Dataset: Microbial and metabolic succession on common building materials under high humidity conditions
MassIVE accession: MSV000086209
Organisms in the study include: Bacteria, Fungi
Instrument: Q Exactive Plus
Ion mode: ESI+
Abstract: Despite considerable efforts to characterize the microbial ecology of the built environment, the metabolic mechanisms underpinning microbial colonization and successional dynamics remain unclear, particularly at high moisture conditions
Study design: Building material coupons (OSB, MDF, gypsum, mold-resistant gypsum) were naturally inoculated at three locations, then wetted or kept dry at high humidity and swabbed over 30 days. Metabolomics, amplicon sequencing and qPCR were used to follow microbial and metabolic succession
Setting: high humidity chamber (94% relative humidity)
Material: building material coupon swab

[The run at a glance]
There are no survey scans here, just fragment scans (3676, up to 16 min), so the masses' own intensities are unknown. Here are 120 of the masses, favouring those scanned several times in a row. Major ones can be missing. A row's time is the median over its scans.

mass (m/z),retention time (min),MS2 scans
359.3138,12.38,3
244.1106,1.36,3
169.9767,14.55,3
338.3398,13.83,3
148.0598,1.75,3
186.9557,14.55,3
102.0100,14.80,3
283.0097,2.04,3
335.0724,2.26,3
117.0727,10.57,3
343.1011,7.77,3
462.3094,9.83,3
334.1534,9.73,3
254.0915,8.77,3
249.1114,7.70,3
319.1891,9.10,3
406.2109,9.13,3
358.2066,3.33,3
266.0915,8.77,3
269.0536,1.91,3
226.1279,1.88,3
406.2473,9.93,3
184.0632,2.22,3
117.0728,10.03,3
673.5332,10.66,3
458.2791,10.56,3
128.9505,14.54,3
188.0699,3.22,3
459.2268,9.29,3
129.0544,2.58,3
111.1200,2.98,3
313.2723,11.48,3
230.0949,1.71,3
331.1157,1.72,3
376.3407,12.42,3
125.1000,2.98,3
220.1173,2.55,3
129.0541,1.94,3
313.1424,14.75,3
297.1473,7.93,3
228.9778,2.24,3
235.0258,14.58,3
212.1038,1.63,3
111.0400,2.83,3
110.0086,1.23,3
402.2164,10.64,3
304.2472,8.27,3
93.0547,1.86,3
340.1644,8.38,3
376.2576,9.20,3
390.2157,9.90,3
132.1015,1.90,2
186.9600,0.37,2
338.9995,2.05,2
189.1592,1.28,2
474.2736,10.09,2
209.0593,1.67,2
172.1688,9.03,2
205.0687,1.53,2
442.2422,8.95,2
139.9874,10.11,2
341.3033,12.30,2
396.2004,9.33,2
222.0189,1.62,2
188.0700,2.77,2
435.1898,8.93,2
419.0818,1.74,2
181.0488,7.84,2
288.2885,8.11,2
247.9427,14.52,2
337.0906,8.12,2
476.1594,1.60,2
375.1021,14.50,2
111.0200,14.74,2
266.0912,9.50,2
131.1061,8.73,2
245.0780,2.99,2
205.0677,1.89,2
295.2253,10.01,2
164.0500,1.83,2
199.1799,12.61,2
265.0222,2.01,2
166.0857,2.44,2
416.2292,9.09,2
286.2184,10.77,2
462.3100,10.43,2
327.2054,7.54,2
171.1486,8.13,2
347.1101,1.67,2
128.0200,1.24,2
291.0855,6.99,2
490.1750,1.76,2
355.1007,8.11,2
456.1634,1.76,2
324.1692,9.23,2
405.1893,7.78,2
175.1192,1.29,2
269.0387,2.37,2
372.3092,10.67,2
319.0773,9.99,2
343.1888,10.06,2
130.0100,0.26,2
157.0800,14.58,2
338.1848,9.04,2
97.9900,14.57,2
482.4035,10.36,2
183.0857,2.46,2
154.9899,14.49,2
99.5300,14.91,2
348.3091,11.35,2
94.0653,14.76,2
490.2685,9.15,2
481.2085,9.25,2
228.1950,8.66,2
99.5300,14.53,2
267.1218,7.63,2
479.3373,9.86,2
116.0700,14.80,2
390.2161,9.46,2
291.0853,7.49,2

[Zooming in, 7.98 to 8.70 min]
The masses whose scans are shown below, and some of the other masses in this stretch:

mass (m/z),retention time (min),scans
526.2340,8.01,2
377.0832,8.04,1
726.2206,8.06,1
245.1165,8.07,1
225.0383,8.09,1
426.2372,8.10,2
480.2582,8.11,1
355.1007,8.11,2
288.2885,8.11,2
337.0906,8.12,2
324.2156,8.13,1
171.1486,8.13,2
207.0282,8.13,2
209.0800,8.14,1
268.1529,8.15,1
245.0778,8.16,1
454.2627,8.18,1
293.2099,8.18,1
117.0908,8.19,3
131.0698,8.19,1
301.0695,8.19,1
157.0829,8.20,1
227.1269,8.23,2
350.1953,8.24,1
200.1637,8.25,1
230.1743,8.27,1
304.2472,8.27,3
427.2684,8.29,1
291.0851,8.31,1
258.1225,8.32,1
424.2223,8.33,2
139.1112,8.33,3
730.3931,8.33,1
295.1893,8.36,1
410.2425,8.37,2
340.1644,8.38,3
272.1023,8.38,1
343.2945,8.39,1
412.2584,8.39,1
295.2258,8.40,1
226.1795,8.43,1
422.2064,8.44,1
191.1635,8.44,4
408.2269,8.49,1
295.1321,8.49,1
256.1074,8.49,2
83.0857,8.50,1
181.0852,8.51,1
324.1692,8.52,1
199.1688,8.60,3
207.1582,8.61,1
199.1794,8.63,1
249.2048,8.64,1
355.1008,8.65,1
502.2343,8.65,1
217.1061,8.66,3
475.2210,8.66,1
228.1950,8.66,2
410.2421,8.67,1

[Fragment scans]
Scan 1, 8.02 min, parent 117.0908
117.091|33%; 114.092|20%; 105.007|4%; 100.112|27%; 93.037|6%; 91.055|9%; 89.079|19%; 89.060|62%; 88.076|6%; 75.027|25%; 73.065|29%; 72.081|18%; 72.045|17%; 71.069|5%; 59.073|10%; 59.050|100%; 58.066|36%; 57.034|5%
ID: Ion formula probably C6H13O2+.
Peak assignments:
  57.034: C3H5O+
  59.050: C3H7O+
  73.065: C4H9O+
  89.060: C4H9O2+
  117.091: precursor

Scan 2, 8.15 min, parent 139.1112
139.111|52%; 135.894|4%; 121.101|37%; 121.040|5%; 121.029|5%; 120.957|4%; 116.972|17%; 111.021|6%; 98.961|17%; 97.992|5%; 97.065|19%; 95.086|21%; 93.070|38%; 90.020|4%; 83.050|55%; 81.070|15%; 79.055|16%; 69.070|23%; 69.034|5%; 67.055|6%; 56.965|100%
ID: Composition C9H15O+; not identified further.
Peak assignments:
  67.055: C5H7+
  69.034: C4H5O+
  69.070: C5H9+
  79.055: C6H7+
  81.070: C6H9+
  83.050: C5H7O+
  93.070: C7H9+
  95.086: C7H11+
  97.065: C6H9O+
  121.101: C9H13+
  139.111: precursor
Structure candidates, most likely first:
  Trans,cis-2,6-Nonadienal, CCC=CCCC=CC=O as [M+H]+, p=0.10
  4-Hydroxynonenal, CCCCCC(O)C=CC=O as [M+H-H2O]+, p=0.05
  2-prop-2-enylcyclohexan-1-one, C=CCC1CCCCC1=O as [M+H]+, p=0.03
  other, p=0.82

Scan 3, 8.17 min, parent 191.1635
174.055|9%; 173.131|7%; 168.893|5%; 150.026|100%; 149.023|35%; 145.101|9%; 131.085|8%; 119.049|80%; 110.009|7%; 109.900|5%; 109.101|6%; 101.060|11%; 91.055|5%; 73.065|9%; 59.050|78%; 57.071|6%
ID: Ion formula probably C10H23O3+. Much of the strong signal is not assigned to this ion.

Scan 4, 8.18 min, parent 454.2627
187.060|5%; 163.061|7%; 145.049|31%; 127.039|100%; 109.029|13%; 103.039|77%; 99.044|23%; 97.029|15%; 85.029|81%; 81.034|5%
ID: Ion C20H40NO10+, likely [M+NH4]+ of C20H36O10; structure open. Likely class: Saccharolipids.
Peak assignments:
  81.034: C5H5O+
  85.029: C4H5O2+
  97.029: C5H5O2+
  99.044: C5H7O2+
  103.039: C4H7O3+
  109.029: C6H5O2+
  127.039: C6H7O3+
  145.049: C6H9O4+
  163.061: C6H11O5+
  187.060: C8H11O5+
Structure candidates for C20H36O10 [M+NH4]+, most likely first:
  CCCCCC(CC)OC1OC(COC(=O)CC(C)(O)CC(=O)O)C(O)C(O)C1O, p=0.16
  CCCCCCCCOC1OC(COC(=O)CC(C)(O)CC(=O)O)C(O)C(O)C1O (in silico), p=0.03
  other, p=0.81

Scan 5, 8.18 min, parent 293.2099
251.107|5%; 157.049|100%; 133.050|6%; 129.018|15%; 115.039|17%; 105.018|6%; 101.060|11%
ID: Ion formula probably C18H29O3+. Another ion of the same compound would help confirm this. Much of the strong signal is not assigned to this ion.

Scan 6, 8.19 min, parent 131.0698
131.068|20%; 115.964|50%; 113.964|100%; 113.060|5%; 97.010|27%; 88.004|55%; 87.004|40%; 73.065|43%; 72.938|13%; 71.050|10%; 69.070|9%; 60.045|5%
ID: Ion C6H11O3+, likely [M+H]+ of C6H10O3; structure open. Much of the strong signal is not assigned to this ion.

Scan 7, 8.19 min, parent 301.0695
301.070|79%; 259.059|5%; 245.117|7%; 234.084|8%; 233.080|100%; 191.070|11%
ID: Composition C16H13O6+; not identified further.
Peak assignments:
  259.059: C14H11O5+
  301.070: precursor

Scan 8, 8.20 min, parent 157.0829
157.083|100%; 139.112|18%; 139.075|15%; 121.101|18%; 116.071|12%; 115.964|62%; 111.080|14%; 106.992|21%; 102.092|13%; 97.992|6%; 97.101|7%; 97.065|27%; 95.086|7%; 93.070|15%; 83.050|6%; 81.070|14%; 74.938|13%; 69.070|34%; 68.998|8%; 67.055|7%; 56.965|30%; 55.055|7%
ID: Ion formula probably C6H14NaO3+. This scan alone may not settle the call.

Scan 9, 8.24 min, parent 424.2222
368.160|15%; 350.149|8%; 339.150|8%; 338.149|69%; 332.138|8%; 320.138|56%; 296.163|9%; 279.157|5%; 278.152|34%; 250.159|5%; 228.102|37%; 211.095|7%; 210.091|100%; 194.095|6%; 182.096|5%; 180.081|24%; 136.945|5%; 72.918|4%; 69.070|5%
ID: Ion formula probably C24H30N3O4+.
Peak assignments:
  69.070: C5H9+
  180.081: C13H10N+
  182.096: C13H12N+
  210.091: C14H12NO+
  228.102: C14H14NO2+
  250.159: C18H20N+
  278.152: C19H20NO+
  296.163: C19H22NO2+
  320.138: C19H18N3O2+
  338.149: C19H20N3O3+
  350.149: C20H20N3O3+
  368.160: C20H22N3O4+

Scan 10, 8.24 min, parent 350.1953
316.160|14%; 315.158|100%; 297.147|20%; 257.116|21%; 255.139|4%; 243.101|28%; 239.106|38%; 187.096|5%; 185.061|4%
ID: Ion C19H28NO5+, likely [M+NH4]+ of C19H24O5; structure open.
Peak assignments:
  185.061: C12H9O2+
  187.096: C9H15O4+
  239.106: C16H15O2+
  255.139: C17H19O2+
  257.116: C16H17O3+
  297.147: C19H21O3+
  315.158: C19H23O4+

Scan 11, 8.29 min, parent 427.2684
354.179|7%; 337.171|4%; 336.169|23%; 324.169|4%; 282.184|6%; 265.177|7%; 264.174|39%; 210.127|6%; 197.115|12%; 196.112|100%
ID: Composition C24H35N4O3+; not identified further. Another ion of the same compound would help confirm this.
Peak assignments:
  196.112: C14H14N+
  210.127: C15H16N+
  264.174: C19H22N+
  324.169: C19H22N3O2+

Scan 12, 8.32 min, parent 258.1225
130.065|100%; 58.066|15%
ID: Ion C14H16N3O2+, likely [M+H]+ of C14H15N3O2; structure open. Likely class: Carboxylic acids and derivatives.
Peak assignments:
  58.066: C3H8N+
  130.065: C9H8N+
Structure candidates for C14H15N3O2 [M+H]+, most likely first:
  Indolemycin, CN=C1N=C(O)C(C(C)c2c[nH]c3ccccc23)O1, p=0.28
  other, p=0.72

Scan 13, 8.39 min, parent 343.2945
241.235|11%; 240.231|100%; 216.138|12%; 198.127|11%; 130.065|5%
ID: Composition C19H39N2O3+; not identified further. Likely class: Carboxylic acids and derivatives.
Peak assignments:
  130.065: C9H8N+
  240.231: C15H30NO+

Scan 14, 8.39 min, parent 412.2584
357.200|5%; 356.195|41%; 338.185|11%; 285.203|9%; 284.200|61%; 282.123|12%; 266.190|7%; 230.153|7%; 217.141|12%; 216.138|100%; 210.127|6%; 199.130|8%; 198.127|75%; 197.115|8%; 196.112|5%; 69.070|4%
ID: Ion C24H34N3O3+, likely [M+H]+ of C24H33N3O3; structure open. Likely class: Carboxylic acids and derivatives.
Peak assignments:
  69.070: C5H9+
  196.112: C14H14N+
  198.127: C14H16N+
  210.127: C15H16N+
  216.138: C14H18NO+
  230.153: C15H20NO+
  266.190: C19H24N+
  282.123: C16H16N3O2+
  284.200: C19H26NO+
  338.185: C20H24N3O2+
  356.195: C20H26N3O3+

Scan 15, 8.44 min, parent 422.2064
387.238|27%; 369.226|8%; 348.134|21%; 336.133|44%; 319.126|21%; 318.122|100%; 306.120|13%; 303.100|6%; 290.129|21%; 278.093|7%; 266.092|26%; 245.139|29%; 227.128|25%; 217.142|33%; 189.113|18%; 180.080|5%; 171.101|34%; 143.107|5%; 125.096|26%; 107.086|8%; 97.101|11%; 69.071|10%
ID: Ion C24H28N3O4+, likely [M+H]+ of C24H27N3O4; structure open.
Peak assignments:
  69.071: C5H9+
  97.101: C7H13+
  107.086: C8H11+
  125.096: C8H13O+
  143.107: C8H15O2+
  171.101: C9H15O3+
  180.080: C13H10N+
  189.113: C9H17O4+
  227.128: C12H19O4+
  266.092: C15H12N3O2+
  278.093: C16H12N3O2+
  290.129: C18H16N3O+
  318.122: C19H16N3O2+
  336.133: C19H18N3O3+
  348.134: C20H18N3O3+

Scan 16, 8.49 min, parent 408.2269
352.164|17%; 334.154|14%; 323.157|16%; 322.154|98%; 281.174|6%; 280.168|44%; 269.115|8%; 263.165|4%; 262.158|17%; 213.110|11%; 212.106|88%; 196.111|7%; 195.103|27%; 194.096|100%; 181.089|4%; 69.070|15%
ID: Ion C24H30N3O3+, likely [M+H]+ of C24H29N3O3; structure open.
Peak assignments:
  69.070: C5H9+
  194.096: C14H12N+
  195.103: C11H15O3+
  196.111: C14H14N+
  212.106: C14H14NO+
  262.158: C19H20N+
  263.165: C16H23O3+
  280.168: C19H22NO+
  322.154: C19H20N3O2+
  334.154: C20H20N3O2+
  352.164: C20H22N3O3+

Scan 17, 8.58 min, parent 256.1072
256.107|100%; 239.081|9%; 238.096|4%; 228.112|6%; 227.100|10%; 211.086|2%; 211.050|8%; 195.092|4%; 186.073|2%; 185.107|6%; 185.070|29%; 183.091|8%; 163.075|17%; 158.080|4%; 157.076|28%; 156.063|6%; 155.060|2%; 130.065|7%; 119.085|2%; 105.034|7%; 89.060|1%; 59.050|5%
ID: Composition C14H14N3O2+; not identified further.
Peak assignments:
  59.050: C3H7O+
  105.034: C7H5O+
  119.085: C9H11+
  130.065: C9H8N+
  155.060: C10H7N2+
  157.076: C10H9N2+
  163.075: C10H11O2+
  183.091: C12H11N2+
  185.070: C11H9N2O+
  185.107: C12H13N2+
  195.092: C13H11N2+
  211.050: C12H7N2O2+
  211.086: C13H11N2O+
  228.112: C13H14N3O+
  238.096: C14H12N3O+
  239.081: C14H11N2O2+
  256.107: precursor

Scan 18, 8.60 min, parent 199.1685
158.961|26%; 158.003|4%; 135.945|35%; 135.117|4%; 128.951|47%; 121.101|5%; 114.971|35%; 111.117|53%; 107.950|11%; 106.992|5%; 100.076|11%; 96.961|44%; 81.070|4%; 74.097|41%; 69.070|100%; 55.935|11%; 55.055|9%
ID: Ion C12H23O2+, likely [M+H]+ of C12H22O2; structure open. Much of the strong signal is not assigned to this ion.

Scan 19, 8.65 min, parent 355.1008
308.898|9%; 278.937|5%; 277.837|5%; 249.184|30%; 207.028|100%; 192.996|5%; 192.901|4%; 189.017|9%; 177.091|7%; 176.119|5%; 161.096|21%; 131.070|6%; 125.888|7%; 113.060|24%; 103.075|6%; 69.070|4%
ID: Ion C16H19O9+, likely [M+H]+ of C16H18O9; structure open.
Peak assignments:
  69.070: C5H9+
  103.075: C5H11O2+
  113.060: C6H9O2+
  131.070: C6H11O3+
  161.096: C11H13O+
  177.091: C11H13O2+
  207.028: C10H7O5+

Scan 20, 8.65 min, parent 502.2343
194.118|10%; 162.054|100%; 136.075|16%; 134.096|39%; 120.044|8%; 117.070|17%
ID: Small ions: 134.096 C9H12N+, 117.070 C9H9+. No formula scored well. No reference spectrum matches.

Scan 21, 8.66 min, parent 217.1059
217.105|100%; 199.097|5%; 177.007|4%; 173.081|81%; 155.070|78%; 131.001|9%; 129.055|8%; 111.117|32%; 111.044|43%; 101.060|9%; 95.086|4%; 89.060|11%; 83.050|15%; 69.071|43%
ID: Candidate ion formulas, none certain: C10H17O5+, score 0.80; C9H14N4NaO+, score 0.19. The first would be C10H16O5 as [M+H]+. If C10H17O5+: fragments: 199.097 C10H15O4+, 173.081 C8H13O4+, 155.070 C8H11O3+, 129.055 C6H9O3+, 111.117 C8H15+, 111.044 C6H7O2+, 101.060 C5H9O2+, 95.086 C7H11+, 89.060 C4H9O2+, 83.050 C5H7O+, 69.071 C5H9+. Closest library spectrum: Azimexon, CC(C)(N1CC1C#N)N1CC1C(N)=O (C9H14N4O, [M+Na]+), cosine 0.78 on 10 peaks; too weak to name it.

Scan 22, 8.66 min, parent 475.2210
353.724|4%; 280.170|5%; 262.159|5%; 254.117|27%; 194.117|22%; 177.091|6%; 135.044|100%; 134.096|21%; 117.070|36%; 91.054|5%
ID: Ion C28H31N2O5+, likely [M+H]+ of C28H30N2O5; structure open. Likely class: Carboxylic acids and derivatives.
Peak assignments:
  91.054: C7H7+
  117.070: C9H9+
  134.096: C9H12N+
  135.044: C8H7O2+
  177.091: C11H13O2+
  194.117: C11H16NO2+
  254.117: C16H16NO2+
  262.159: C19H20N+
  280.170: C19H22NO+

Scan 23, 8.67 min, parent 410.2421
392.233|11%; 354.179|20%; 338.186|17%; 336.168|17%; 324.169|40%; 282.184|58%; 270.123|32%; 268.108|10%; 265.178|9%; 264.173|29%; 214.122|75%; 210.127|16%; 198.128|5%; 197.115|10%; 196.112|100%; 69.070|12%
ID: Ion C24H32N3O3+, likely [M+H]+ of C24H31N3O3; structure open.
Peak assignments:
  69.070: C5H9+
  196.112: C14H14N+
  198.128: C14H16N+
  210.127: C15H16N+
  214.122: C14H16NO+
  264.173: C19H22N+
  268.108: C15H14N3O2+
  270.123: C15H16N3O2+
  282.184: C19H24NO+
  324.169: C19H22N3O2+
  338.186: C20H24N3O2+
  392.233: C24H30N3O2+

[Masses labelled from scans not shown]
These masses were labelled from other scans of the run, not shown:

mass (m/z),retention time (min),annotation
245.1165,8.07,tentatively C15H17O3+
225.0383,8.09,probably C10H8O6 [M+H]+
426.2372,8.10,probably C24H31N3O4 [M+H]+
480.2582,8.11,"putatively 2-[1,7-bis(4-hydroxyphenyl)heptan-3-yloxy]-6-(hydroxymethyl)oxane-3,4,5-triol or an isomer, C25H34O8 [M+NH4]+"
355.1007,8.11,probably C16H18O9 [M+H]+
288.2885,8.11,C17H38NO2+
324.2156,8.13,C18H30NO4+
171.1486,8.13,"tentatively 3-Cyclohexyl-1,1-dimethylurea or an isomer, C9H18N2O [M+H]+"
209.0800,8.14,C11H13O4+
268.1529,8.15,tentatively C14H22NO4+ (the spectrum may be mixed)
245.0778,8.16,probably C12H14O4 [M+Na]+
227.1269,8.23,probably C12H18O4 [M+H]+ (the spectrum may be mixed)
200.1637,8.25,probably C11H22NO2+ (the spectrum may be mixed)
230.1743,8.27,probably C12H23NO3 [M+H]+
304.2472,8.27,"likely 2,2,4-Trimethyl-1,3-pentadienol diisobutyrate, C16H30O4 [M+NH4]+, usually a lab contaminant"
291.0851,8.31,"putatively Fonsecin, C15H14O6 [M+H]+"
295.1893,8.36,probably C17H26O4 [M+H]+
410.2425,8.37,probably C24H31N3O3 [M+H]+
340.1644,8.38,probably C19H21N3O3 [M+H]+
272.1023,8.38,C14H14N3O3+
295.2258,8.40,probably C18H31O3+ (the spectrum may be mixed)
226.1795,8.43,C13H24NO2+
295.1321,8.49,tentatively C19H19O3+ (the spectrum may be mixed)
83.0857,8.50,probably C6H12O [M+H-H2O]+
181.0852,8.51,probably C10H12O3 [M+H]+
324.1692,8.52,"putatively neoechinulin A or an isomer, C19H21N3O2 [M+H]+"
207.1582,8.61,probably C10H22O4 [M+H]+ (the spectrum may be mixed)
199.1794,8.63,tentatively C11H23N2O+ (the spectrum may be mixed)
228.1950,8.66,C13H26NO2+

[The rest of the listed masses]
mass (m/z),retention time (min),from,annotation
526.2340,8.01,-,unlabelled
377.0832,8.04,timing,probably [M+Na]+ of the molecule that gives 355.1007 (C16H18O9)
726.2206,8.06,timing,probably [2M+NH4]+ of the molecule that gives 355.1007 (C16H18O9)
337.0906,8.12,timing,probably [M+H-H2O]+ of the molecule that gives 355.1007 (C16H18O9)
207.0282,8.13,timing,probably [M+H-H2O]+ of the molecule that gives 225.0383 (C10H8O6)
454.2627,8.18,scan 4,probably C20H36O10 [M+NH4]+
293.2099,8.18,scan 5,tentatively C18H29O3+ (the spectrum may be mixed)
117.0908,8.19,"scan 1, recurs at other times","tentatively C6H13O2+ (perhaps background, or a peak's tail)"
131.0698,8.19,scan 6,probably C6H10O3 [M+H]+ (the spectrum may be mixed)
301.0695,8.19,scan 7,C16H13O6+
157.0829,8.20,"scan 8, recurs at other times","tentatively C6H14NaO3+ (perhaps background, or a peak's tail)"
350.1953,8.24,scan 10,probably C19H24O5 [M+NH4]+
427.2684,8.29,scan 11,probably C24H35N4O3+
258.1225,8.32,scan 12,probably C14H15N3O2 [M+H]+
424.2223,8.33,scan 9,tentatively C24H30N3O4+
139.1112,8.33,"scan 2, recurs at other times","C9H15O+ (perhaps background, or a peak's tail)"
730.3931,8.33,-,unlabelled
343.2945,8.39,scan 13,C19H39N2O3+
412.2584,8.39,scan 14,probably C24H33N3O3 [M+H]+
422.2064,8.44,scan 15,probably C24H27N3O4 [M+H]+
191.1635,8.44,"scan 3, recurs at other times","tentatively C10H23O3+ (the spectrum may be mixed) (perhaps background, or a peak's tail)"
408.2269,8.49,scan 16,probably C24H29N3O3 [M+H]+
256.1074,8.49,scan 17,C14H14N3O2+
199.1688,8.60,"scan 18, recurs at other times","probably C12H22O2 [M+H]+ (the spectrum may be mixed) (perhaps background, or a peak's tail)"
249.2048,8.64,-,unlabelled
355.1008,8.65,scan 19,probably C16H18O9 [M+H]+
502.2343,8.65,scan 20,unlabelled
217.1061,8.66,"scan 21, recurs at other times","unlabelled (perhaps background, or a peak's tail)"
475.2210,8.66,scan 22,probably C28H30N2O5 [M+H]+
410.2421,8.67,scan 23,probably C24H31N3O3 [M+H]+

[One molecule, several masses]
- At 8.09 min, 2 masses probably come from one molecule, C10H8O6: 225.0383 [M+H]+ and 207.0282 [M+H-H2O]+.
- At 8.11 min, 4 masses probably come from one molecule, C16H18O9: 355.1007 [M+H]+, 377.0832 [M+Na]+, 337.0906 [M+H-H2O]+ and 726.2206 [2M+NH4]+.